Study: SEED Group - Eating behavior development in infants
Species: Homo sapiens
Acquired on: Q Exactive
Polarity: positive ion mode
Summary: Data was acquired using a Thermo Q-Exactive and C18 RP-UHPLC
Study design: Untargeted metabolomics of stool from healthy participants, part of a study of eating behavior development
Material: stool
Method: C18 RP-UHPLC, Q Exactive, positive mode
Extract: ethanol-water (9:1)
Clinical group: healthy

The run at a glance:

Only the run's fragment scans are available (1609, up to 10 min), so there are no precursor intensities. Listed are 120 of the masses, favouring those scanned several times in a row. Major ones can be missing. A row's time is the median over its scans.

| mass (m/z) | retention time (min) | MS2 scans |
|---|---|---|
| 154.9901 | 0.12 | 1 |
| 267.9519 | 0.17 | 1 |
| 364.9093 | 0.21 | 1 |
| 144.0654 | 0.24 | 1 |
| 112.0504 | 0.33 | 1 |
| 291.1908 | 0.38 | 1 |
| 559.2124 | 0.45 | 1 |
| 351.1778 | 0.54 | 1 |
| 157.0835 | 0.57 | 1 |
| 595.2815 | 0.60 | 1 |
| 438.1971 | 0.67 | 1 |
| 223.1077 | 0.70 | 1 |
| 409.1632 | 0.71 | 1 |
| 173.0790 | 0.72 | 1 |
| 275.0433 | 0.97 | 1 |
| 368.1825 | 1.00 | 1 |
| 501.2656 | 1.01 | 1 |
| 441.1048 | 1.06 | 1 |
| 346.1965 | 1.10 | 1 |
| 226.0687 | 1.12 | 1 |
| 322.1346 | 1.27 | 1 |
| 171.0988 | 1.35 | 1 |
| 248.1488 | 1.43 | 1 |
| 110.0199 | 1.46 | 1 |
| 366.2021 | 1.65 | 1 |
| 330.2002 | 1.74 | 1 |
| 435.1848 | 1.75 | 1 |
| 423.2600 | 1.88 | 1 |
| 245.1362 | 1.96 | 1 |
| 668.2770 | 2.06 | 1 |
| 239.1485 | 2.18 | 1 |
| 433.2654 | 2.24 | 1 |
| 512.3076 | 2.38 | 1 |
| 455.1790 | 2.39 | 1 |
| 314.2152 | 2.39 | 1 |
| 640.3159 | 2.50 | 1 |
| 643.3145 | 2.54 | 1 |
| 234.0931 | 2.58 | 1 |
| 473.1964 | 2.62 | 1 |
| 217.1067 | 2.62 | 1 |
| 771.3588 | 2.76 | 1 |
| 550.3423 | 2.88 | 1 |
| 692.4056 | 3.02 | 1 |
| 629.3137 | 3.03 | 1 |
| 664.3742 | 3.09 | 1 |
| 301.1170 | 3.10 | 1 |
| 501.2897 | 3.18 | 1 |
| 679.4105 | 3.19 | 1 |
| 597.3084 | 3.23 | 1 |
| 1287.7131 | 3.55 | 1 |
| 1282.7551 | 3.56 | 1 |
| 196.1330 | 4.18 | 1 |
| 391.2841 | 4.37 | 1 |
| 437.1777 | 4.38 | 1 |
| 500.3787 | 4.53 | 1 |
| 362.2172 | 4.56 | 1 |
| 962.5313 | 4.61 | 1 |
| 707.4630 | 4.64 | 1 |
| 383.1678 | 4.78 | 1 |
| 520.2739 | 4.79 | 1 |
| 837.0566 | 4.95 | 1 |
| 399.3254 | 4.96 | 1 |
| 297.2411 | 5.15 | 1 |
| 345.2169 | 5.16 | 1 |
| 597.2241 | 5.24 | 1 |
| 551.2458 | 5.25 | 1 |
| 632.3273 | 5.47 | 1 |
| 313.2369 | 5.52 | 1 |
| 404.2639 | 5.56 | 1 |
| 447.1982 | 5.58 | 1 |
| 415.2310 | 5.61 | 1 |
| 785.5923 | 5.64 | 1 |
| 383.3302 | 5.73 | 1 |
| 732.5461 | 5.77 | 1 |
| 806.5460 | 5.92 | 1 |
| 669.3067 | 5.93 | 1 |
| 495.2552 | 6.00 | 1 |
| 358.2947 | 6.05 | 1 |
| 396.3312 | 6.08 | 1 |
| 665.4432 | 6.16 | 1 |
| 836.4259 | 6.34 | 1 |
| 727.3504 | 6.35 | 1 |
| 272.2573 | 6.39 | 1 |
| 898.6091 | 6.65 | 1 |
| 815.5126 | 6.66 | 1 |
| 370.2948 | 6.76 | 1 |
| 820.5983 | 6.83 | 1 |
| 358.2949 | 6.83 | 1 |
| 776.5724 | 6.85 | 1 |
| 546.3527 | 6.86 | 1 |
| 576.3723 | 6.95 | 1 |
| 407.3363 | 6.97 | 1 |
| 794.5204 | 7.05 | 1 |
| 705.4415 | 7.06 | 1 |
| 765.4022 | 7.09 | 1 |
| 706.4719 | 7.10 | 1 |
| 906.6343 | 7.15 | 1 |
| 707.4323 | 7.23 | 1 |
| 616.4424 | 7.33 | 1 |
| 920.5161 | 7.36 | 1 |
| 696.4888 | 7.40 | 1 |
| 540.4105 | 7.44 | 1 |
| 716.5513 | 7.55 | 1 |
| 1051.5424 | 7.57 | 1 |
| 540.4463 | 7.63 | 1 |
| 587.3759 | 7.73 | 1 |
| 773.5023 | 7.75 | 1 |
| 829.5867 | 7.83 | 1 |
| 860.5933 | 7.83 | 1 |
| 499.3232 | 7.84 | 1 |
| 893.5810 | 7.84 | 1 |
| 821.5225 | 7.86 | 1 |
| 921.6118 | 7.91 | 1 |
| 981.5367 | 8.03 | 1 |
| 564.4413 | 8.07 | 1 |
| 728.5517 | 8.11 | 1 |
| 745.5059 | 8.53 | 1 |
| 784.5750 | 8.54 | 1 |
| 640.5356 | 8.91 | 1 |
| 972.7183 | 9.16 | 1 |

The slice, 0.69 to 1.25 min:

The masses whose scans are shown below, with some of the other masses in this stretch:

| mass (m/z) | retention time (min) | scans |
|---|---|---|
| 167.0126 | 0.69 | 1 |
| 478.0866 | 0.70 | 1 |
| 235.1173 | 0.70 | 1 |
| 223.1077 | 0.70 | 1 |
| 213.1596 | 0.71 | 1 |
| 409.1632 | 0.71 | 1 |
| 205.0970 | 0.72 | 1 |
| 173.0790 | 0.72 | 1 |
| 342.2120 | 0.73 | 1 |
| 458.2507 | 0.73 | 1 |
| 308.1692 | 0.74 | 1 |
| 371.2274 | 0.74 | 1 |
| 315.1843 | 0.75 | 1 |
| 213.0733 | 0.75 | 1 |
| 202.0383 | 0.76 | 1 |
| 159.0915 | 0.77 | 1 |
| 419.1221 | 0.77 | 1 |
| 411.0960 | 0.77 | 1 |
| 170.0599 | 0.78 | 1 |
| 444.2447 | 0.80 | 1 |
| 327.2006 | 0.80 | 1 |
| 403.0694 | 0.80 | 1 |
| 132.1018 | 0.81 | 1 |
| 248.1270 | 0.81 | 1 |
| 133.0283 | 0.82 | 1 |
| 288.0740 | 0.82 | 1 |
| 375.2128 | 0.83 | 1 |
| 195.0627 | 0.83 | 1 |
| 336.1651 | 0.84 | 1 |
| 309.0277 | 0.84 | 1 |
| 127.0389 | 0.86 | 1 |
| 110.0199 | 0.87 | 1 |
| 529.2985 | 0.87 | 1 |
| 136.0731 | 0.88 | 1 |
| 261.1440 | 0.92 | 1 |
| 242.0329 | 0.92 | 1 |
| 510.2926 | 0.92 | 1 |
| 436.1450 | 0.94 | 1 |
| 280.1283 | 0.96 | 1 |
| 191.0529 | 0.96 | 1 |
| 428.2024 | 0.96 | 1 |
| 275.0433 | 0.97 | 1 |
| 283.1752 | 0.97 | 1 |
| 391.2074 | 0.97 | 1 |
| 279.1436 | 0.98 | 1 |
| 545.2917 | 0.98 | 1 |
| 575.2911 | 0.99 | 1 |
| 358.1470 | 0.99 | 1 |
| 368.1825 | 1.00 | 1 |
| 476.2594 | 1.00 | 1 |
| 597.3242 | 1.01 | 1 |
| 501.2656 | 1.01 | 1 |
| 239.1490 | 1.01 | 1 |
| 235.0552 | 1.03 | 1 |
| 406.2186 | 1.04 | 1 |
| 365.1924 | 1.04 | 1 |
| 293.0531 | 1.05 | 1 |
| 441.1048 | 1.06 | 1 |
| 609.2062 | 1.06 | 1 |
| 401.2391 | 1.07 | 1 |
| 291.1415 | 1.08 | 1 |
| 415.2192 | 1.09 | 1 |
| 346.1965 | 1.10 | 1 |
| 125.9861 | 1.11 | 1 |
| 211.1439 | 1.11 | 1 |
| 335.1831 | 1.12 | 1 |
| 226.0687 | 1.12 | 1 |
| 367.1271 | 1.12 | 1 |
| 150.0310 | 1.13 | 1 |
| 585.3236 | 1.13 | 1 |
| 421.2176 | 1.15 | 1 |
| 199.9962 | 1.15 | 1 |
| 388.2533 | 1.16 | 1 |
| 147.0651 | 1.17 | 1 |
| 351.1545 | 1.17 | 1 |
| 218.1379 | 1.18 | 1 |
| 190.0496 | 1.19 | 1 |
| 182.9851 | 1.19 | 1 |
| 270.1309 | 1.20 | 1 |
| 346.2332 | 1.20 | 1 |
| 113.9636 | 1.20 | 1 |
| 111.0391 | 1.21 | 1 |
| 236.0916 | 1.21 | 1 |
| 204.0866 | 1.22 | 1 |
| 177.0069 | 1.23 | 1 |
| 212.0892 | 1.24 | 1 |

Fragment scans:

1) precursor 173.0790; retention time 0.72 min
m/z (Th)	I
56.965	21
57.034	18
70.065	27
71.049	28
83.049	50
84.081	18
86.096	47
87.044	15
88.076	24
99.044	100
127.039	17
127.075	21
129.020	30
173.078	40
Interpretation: Small ions: 127.075 C7H11O2+, 127.039 C6H7O3+, 99.044 C5H7O2+, 87.044 C4H7O2+, 83.049 C5H7O+, 70.065 C4H8N+. Formula: undetermined. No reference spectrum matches.

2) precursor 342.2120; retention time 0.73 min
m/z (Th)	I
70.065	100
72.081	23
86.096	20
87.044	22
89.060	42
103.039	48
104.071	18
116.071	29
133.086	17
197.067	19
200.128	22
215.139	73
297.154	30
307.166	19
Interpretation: Ion formula probably C14H32NO8+. A better scan would help confirm this. Estimated probability 0.74.
Peaks:
  87.044 C4H7O2+
  89.060 C4H9O2+
  103.039 C4H7O3+
  297.154 C12H25O8+ loss of C2H7N

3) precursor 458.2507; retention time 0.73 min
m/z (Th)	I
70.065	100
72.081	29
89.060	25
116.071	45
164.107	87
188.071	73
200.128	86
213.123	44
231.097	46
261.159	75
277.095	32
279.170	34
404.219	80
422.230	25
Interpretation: Precursor loses 2 H2O to 422.230, 3 H2O to 404.219. Small ions: 164.107 C10H14NO+, 116.071 C5H10NO2+, 89.060 C4H9O2+, 72.081 C4H10N+, 70.065 C4H8N+. Formula candidates: C21H36N3O8+ 0.10. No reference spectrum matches.

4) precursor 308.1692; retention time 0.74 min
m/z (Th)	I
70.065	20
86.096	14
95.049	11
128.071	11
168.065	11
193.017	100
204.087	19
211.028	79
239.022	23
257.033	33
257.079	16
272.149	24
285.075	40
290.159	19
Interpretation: Ion formula probably C13H26NO7+. A better scan would help confirm this. Some main peaks are unassigned, so the spectrum may be mixed.

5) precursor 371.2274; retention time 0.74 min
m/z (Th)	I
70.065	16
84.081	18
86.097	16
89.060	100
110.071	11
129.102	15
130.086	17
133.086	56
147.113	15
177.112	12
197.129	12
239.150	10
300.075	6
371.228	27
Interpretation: Small ions: 147.113 C6H15N2O2+, 130.086 C6H12NO2+, 129.102 C6H13N2O+, 110.071 C5H8N3+, 89.060 C4H9O2+, 86.097 C5H12N+, 84.081 C5H10N+, 70.065 C4H8N+. Formula: undetermined. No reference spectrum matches.

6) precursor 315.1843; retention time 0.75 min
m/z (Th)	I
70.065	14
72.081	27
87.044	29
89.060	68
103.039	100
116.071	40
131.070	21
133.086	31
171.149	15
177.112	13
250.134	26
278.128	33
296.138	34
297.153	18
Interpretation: Small ions: 171.149 C9H19N2O+, 116.071 C5H10NO2+, 103.039 C4H7O3+, 89.060 C4H9O2+, 87.044 C4H7O2+, 72.081 C4H10N+, 70.065 C4H8N+. Formula: undetermined. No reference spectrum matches.

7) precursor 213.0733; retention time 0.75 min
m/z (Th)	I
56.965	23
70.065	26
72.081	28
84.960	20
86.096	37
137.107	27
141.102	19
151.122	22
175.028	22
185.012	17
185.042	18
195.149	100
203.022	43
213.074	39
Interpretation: Precursor loses C2H4 to 185.042. Small ions: 70.065 C4H8N+. Formula: undetermined. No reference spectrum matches.

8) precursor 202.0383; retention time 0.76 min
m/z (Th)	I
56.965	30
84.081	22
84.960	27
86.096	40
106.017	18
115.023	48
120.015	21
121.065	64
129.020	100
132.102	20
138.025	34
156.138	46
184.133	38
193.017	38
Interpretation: Formula: undetermined. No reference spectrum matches.

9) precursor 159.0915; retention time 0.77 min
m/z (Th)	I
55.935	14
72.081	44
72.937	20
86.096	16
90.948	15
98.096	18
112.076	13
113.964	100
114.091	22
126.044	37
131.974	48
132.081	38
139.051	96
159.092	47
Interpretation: Composition C10H11N2+; not identified further. A better scan would help confirm this. Some main peaks are unassigned, so the spectrum may be mixed.

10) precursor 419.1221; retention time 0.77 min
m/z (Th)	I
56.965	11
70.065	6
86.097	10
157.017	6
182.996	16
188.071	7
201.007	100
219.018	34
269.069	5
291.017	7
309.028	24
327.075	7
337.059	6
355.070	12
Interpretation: Small ions: 86.097 C5H12N+, 70.065 C4H8N+. Formula: undetermined. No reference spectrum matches.

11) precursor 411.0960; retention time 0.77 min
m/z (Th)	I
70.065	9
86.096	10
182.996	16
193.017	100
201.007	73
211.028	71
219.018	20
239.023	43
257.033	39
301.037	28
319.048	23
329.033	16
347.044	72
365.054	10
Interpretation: Small ions: 86.096 C5H12N+, 70.065 C4H8N+. Formula candidates: C16H19N4O7S+ 0.41. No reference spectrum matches.

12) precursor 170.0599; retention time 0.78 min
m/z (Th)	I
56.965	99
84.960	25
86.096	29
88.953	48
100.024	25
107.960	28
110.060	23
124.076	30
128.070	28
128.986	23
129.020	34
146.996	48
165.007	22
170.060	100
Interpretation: Ion formula probably C11H8NO+. A better scan would help confirm this. Some main peaks are unassigned, so the spectrum may be mixed.

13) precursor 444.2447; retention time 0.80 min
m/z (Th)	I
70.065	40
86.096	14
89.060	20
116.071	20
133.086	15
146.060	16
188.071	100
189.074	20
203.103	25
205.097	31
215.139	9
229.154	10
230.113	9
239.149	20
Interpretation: Ion formula probably C19H34N5O7+. A better scan would help confirm this. Estimated probability 0.74.
Peaks:
  70.065 C4H8N+
  86.096 C5H12N+
  89.060 C4H9O2+
  116.071 C5H10NO2+
  146.060 C9H8NO+
  188.071 C11H10NO2+
  203.103 C8H15N2O4+
  205.097 C11H13N2O2+
  215.139 C10H19N2O3+
  229.154 C11H21N2O3+
  230.113 C9H16N3O4+
  239.149 C10H23O6+

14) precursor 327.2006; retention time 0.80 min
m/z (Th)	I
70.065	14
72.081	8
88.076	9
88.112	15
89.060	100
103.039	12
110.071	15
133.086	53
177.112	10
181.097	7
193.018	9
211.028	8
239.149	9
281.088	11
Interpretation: Small ions: 110.071 C5H8N3+, 103.039 C4H7O3+, 89.060 C4H9O2+, 88.112 C5H14N+, 88.076 C4H10NO+, 72.081 C4H10N+, 70.065 C4H8N+. Formula: undetermined. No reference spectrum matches.

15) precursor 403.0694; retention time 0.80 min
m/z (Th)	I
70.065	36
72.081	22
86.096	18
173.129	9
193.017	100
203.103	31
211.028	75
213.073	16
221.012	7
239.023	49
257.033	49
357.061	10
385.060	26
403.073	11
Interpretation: Precursor loses H2O to 385.060. Small ions: 173.129 C8H17N2O2+, 86.096 C5H12N+, 72.081 C4H10N+, 70.065 C4H8N+. Formula: undetermined. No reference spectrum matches.

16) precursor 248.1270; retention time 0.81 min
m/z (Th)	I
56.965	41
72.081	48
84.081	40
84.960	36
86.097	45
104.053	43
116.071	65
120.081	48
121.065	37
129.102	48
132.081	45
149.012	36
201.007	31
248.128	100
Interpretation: Ion formula probably C14H18NO3+. A better scan would help confirm this. Estimated probability 0.73.
Peaks:
  72.081 C4H10N+
  84.081 C5H10N+
  86.097 C5H12N+
  116.071 C5H10NO2+
  120.081 C8H10N+
  121.065 C8H9O+
  132.081 C9H10N+
  248.128 C14H18NO3+ precursor

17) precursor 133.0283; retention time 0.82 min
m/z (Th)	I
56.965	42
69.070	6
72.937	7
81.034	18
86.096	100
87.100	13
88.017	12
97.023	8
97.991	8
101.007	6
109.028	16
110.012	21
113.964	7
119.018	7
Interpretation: Formula: undetermined. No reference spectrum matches.

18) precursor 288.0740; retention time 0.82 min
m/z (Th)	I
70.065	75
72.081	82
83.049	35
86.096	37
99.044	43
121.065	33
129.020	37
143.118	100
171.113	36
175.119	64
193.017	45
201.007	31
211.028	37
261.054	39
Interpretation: Small ions: 171.113 C8H15N2O2+, 121.065 C8H9O+, 99.044 C5H7O2+, 86.096 C5H12N+, 83.049 C5H7O+, 72.081 C4H10N+, 70.065 C4H8N+. Formula: undetermined. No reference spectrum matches.

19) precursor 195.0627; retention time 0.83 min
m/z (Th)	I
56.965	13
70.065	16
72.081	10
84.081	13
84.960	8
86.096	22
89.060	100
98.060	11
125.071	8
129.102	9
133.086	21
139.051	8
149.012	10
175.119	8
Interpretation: Small ions: 125.071 C6H9N2O+, 89.060 C4H9O2+. Formula: undetermined. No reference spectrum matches.

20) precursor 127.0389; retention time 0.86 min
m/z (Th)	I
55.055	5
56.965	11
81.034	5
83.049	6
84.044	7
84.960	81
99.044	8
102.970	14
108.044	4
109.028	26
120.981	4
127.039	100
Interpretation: Ion formula probably C6H7O3+. May be an in-source fragment.

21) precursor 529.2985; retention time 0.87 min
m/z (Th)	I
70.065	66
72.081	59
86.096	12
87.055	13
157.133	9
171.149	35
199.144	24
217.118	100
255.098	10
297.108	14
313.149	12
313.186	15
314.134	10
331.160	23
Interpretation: C23H41N6O8+; most likely C23H40N6O8 as [M+H]+. No structure assigned. Estimated probability 0.96. Likely class: Polypeptides.
Peaks:
  70.065 C4H8N+
  72.081 C4H10N+
  86.096 C5H12N+
  87.055 C3H7N2O+
  157.133 C8H17N2O+
  171.149 C9H19N2O+
  199.144 C10H19N2O2+
  217.118 C9H17N2O4+
  297.108 C13H17N2O6+
  314.134 C13H20N3O6+
  331.160 C13H23N4O6+
Possible structures for C23H40N6O8 [M+H]+ (probability):
  CC(C)C(N)C(=O)NC(C(=O)NC(CC(N)=O)C(=O)N1CCCC1C(=O)NC(C(=O)O)C(C)O)C(C)C (in silico): 0.17
  other: 0.83

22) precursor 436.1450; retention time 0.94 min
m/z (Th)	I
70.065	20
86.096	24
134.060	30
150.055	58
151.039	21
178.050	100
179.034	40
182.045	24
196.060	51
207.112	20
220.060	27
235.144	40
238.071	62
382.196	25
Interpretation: C17H26NO12+; most likely C17H25NO12 as [M+H]+. No structure assigned. Estimated probability 0.94.
Peaks:
  70.065 C4H8N+
  86.096 C5H12N+
  134.060 C8H8NO+
  150.055 C8H8NO2+
  151.039 C8H7O3+
  178.050 C9H8NO3+
  179.034 C9H7O4+
  182.045 C8H8NO4+
  196.060 C9H10NO4+
  220.060 C11H10NO4+
  238.071 C11H12NO5+
Possible structures for C17H25NO12 [M+H]+ (probability):
  CC(=O)NC1C(O)CC(O)(C(=O)O)OC1C(OC(C)=O)C(COC(C)=O)OC(C)=O: 0.46
  CC(=O)NC1C(OC(C)=O)CC(O)(C(=O)O)OC1C(OC(C)=O)C(O)COC(C)=O: 0.22
  CC(=O)NC1C(OC(C)=O)CC(O)(C(=O)O)OC1C(O)C(COC(C)=O)OC(C)=O: 0.06
  other: 0.26

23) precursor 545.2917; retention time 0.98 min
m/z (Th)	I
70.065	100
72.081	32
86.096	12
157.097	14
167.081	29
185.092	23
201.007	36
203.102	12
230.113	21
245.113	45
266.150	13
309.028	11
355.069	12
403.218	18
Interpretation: Ion formula probably C23H41N6O9+. Another ion of the same compound would help confirm this. Estimated probability 0.75.
Peaks:
  70.065 C4H8N+
  72.081 C4H10N+
  86.096 C5H12N+
  157.097 C7H13N2O2+
  167.081 C8H11N2O2+
  185.092 C8H13N2O3+
  203.102 C8H15N2O4+
  230.113 C9H16N3O4+
  245.113 C10H17N2O5+
  266.150 C13H20N3O3+
  403.218 C17H31N4O7+

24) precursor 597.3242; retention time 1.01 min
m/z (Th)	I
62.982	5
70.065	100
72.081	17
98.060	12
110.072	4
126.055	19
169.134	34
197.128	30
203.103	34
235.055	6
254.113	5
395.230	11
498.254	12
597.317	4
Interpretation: Small ions: 169.134 C9H17N2O+, 126.055 C6H8NO2+, 98.060 C5H8NO+, 72.081 C4H10N+, 70.065 C4H8N+. Formula: undetermined. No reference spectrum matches.

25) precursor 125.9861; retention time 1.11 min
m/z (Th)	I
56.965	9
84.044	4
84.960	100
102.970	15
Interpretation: Reads as calcium adduct ion (CaC3H4NO2+). Estimated probability 0.65.

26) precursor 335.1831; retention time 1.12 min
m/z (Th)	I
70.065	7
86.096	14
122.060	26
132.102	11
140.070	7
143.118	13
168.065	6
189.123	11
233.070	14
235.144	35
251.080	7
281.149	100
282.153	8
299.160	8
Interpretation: Small ions: 143.118 C7H15N2O+, 140.070 C7H10NO2+, 132.102 C6H14NO2+, 122.060 C7H8NO+, 86.096 C5H12N+, 70.065 C4H8N+. Formula: undetermined. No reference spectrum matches.

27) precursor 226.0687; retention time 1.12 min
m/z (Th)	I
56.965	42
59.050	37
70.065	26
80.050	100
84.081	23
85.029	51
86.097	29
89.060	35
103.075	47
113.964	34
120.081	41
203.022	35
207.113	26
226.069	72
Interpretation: Ion formula probably C8H13NNaO5+. Another ion of the same compound would help confirm this. Estimated probability 0.86.
Peaks:
  59.050 C3H7O+
  70.065 C4H8N+
  80.050 C5H6N+
  84.081 C5H10N+
  85.029 C4H5O2+
  86.097 C5H12N+
  89.060 C4H9O2+
  103.075 C5H11O2+
  226.069 C8H13NNaO5+ precursor

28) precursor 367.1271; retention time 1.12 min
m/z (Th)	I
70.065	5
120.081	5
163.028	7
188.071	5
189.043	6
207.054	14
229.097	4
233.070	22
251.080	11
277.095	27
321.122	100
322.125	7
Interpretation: Ion formula probably C15H24KN2O6+. Another ion of the same compound would help confirm this. Estimated probability 0.55.
Peaks:
  70.065 C4H8N+
  120.081 C8H10N+
  188.071 C11H10NO2+
  229.097 C13H13N2O2+
  233.070 C10H14KN2O2+
  251.080 C10H16KN2O3+
  277.095 C12H18KN2O3+ loss of C3H6O3
  321.122 C14H22KN2O4+ loss of CH2O2

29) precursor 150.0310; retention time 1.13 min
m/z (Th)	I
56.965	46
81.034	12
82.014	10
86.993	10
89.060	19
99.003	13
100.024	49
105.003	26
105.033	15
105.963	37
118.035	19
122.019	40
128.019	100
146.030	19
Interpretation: Small ions: 89.060 C4H9O2+, 81.034 C5H5O+. Formula: undetermined. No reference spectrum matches.

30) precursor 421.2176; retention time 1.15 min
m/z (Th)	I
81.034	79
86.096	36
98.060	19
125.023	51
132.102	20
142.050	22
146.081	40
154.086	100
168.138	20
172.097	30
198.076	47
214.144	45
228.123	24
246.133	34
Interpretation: Ion formula probably C18H33N2O9+. A better scan would help confirm this. Estimated probability 0.70.
Peaks:
  81.034 C5H5O+
  86.096 C5H12N+
  98.060 C5H8NO+
  125.023 C6H5O3+
  132.102 C6H14NO2+
  142.050 C6H8NO3+
  146.081 C6H12NO3+
  154.086 C8H12NO2+
  168.138 C10H18NO+
  172.097 C8H14NO3+
  198.076 C9H12NO4+
  214.144 C11H20NO3+
  228.123 C11H18NO4+
  246.133 C11H20NO5+

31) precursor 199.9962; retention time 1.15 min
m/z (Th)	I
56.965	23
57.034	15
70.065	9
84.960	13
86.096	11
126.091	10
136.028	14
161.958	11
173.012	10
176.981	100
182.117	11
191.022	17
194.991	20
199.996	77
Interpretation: Likely inorganic or metal-containing ion. Estimated probability 0.80.

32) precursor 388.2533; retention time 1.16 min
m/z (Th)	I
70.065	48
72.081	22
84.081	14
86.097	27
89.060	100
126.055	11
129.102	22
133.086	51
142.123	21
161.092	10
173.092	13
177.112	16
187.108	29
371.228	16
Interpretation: Ion formula probably C16H38NO9+. Estimated probability 0.58.
Peaks:
  89.060 C4H9O2+
  177.112 C8H17O4+
  371.228 C16H35O9+ loss of NH3

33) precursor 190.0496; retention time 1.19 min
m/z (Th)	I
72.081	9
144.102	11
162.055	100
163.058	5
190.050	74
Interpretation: C10H8NO3+; most likely C10H7NO3 as [M+H]+. No structure assigned. Estimated probability 0.97.
Peaks:
  162.055 C9H8NO2+ loss of CO
  190.050 C10H8NO3+ precursor

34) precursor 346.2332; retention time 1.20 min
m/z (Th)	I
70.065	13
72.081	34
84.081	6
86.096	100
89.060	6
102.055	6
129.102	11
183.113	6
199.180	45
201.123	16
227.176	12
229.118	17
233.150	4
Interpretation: C16H32N3O5+; most likely C16H31N3O5 as [M+H]+. No structure assigned. Estimated probability 0.96. Likely class: Polypeptides.
Peaks:
  70.065 C4H8N+
  72.081 C4H10N+
  84.081 C5H10N+
  86.096 C5H12N+
  89.060 C4H9O2+
  102.055 C4H8NO2+
  129.102 C6H13N2O+
  183.113 C9H15N2O2+
  199.180 C11H23N2O+
  201.123 C9H17N2O3+
  227.176 C12H23N2O2+
  229.118 C10H17N2O4+
  233.150 C10H21N2O4+

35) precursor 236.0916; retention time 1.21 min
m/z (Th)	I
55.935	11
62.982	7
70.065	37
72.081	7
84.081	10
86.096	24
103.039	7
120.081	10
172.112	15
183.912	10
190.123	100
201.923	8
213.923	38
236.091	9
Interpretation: Ion formula probably C12H14NO4+. Another ion of the same compound would help confirm this. Some main peaks are unassigned, so the spectrum may be mixed.

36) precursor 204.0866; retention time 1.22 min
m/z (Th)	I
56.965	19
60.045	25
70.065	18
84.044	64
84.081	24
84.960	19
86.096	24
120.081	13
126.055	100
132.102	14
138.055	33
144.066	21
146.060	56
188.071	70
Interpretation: Composition C8H14NO5+; not identified further. Estimated probability 0.99.
Peaks:
  60.045 C2H6NO+
  70.065 C4H8N+
  84.044 C4H6NO+
  84.081 C5H10N+
  86.096 C5H12N+
  126.055 C6H8NO2+ loss of C2H6O3
  132.102 C6H14NO2+ loss of C2O3
  138.055 C7H8NO2+
  144.066 C6H10NO3+ loss of C2H4O2

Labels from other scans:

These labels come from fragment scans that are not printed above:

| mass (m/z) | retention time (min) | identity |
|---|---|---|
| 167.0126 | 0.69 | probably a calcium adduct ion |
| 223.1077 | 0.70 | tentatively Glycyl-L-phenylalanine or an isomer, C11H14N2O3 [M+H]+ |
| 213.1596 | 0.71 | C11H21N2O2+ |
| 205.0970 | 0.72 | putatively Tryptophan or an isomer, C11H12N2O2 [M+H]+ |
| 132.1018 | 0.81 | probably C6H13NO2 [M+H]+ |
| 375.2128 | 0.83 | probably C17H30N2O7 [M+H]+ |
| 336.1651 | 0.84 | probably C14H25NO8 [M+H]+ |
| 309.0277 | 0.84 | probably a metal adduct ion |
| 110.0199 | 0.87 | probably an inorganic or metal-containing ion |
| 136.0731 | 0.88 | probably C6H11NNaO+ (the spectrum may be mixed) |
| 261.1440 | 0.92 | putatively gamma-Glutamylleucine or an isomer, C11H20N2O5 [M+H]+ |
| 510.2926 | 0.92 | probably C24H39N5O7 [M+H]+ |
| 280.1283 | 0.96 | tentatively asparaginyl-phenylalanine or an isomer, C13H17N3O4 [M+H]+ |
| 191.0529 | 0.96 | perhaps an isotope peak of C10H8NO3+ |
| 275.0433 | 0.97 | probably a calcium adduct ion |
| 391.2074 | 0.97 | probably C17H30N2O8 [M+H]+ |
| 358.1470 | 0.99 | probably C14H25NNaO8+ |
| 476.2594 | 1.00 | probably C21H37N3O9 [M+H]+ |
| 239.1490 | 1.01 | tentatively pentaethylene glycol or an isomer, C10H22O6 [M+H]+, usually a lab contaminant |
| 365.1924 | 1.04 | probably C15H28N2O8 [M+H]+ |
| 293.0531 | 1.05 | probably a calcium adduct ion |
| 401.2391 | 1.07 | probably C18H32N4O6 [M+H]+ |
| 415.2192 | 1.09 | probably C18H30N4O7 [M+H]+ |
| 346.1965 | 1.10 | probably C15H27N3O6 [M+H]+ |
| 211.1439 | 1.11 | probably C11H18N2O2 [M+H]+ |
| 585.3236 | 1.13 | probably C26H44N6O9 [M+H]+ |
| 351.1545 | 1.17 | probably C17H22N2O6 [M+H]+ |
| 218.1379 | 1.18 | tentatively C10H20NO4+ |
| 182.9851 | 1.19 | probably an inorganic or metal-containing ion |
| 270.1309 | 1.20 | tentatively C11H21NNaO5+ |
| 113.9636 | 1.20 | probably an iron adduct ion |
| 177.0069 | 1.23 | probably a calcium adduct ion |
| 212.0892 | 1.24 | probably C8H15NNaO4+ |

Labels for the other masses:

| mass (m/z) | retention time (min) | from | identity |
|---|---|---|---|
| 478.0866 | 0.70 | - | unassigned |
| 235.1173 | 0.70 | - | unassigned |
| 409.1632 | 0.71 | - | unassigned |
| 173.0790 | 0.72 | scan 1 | unassigned |
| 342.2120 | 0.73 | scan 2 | tentatively C14H32NO8+ |
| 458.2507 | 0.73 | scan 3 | unassigned |
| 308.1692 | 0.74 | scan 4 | tentatively C13H26NO7+ (the spectrum may be mixed) |
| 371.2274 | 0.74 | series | probably an ethoxylated polymer, one of a series with steps of C2H4O |
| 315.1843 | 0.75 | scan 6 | unassigned |
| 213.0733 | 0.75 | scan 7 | unassigned |
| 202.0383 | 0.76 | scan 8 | unassigned |
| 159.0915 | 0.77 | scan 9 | probably C10H11N2+ (the spectrum may be mixed) |
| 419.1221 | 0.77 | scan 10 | unassigned |
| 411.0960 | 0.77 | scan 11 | unassigned |
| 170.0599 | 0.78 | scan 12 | tentatively C11H8NO+ (the spectrum may be mixed) |
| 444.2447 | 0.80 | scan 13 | tentatively C19H34N5O7+ |
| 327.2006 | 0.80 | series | probably an ethoxylated polymer, one of a series with steps of C2H4O |
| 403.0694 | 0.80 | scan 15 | unassigned |
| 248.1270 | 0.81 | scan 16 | tentatively C14H18NO3+ |
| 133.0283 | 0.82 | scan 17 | unassigned |
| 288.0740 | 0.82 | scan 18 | unassigned |
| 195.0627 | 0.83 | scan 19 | unassigned |
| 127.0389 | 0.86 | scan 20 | tentatively C6H7O3+ |
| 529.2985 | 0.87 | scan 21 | probably C23H40N6O8 [M+H]+ |
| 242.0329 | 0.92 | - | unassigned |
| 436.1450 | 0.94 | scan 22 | probably C17H25NO12 [M+H]+ |
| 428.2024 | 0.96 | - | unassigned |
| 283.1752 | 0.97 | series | probably an ethoxylated polymer, one of a series with steps of C2H4O |
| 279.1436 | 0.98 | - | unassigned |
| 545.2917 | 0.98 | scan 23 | tentatively C23H41N6O9+ |
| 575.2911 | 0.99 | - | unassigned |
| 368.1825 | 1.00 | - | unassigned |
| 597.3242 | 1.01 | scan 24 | unassigned |
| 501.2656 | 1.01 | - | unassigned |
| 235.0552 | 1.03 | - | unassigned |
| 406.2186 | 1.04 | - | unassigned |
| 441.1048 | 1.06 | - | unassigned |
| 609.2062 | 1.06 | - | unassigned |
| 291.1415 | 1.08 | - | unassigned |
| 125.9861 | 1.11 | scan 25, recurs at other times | probably a calcium adduct ion (perhaps background, or a peak's tail) |
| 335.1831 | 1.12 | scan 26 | unassigned |
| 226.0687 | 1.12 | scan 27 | tentatively C8H13NNaO5+ |
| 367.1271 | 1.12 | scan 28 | tentatively C15H24KN2O6+ |
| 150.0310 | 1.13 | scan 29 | unassigned |
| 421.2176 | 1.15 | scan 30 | tentatively C18H33N2O9+ |
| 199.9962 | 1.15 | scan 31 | probably an inorganic or metal-containing ion |
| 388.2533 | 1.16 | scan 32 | tentatively C16H38NO9+ |
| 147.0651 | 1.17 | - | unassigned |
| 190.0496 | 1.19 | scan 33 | probably C10H7NO3 [M+H]+ |
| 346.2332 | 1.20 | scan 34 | probably C16H31N3O5 [M+H]+ |
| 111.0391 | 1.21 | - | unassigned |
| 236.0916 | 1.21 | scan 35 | tentatively C12H14NO4+ (the spectrum may be mixed) |
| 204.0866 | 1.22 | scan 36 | C8H14NO5+ |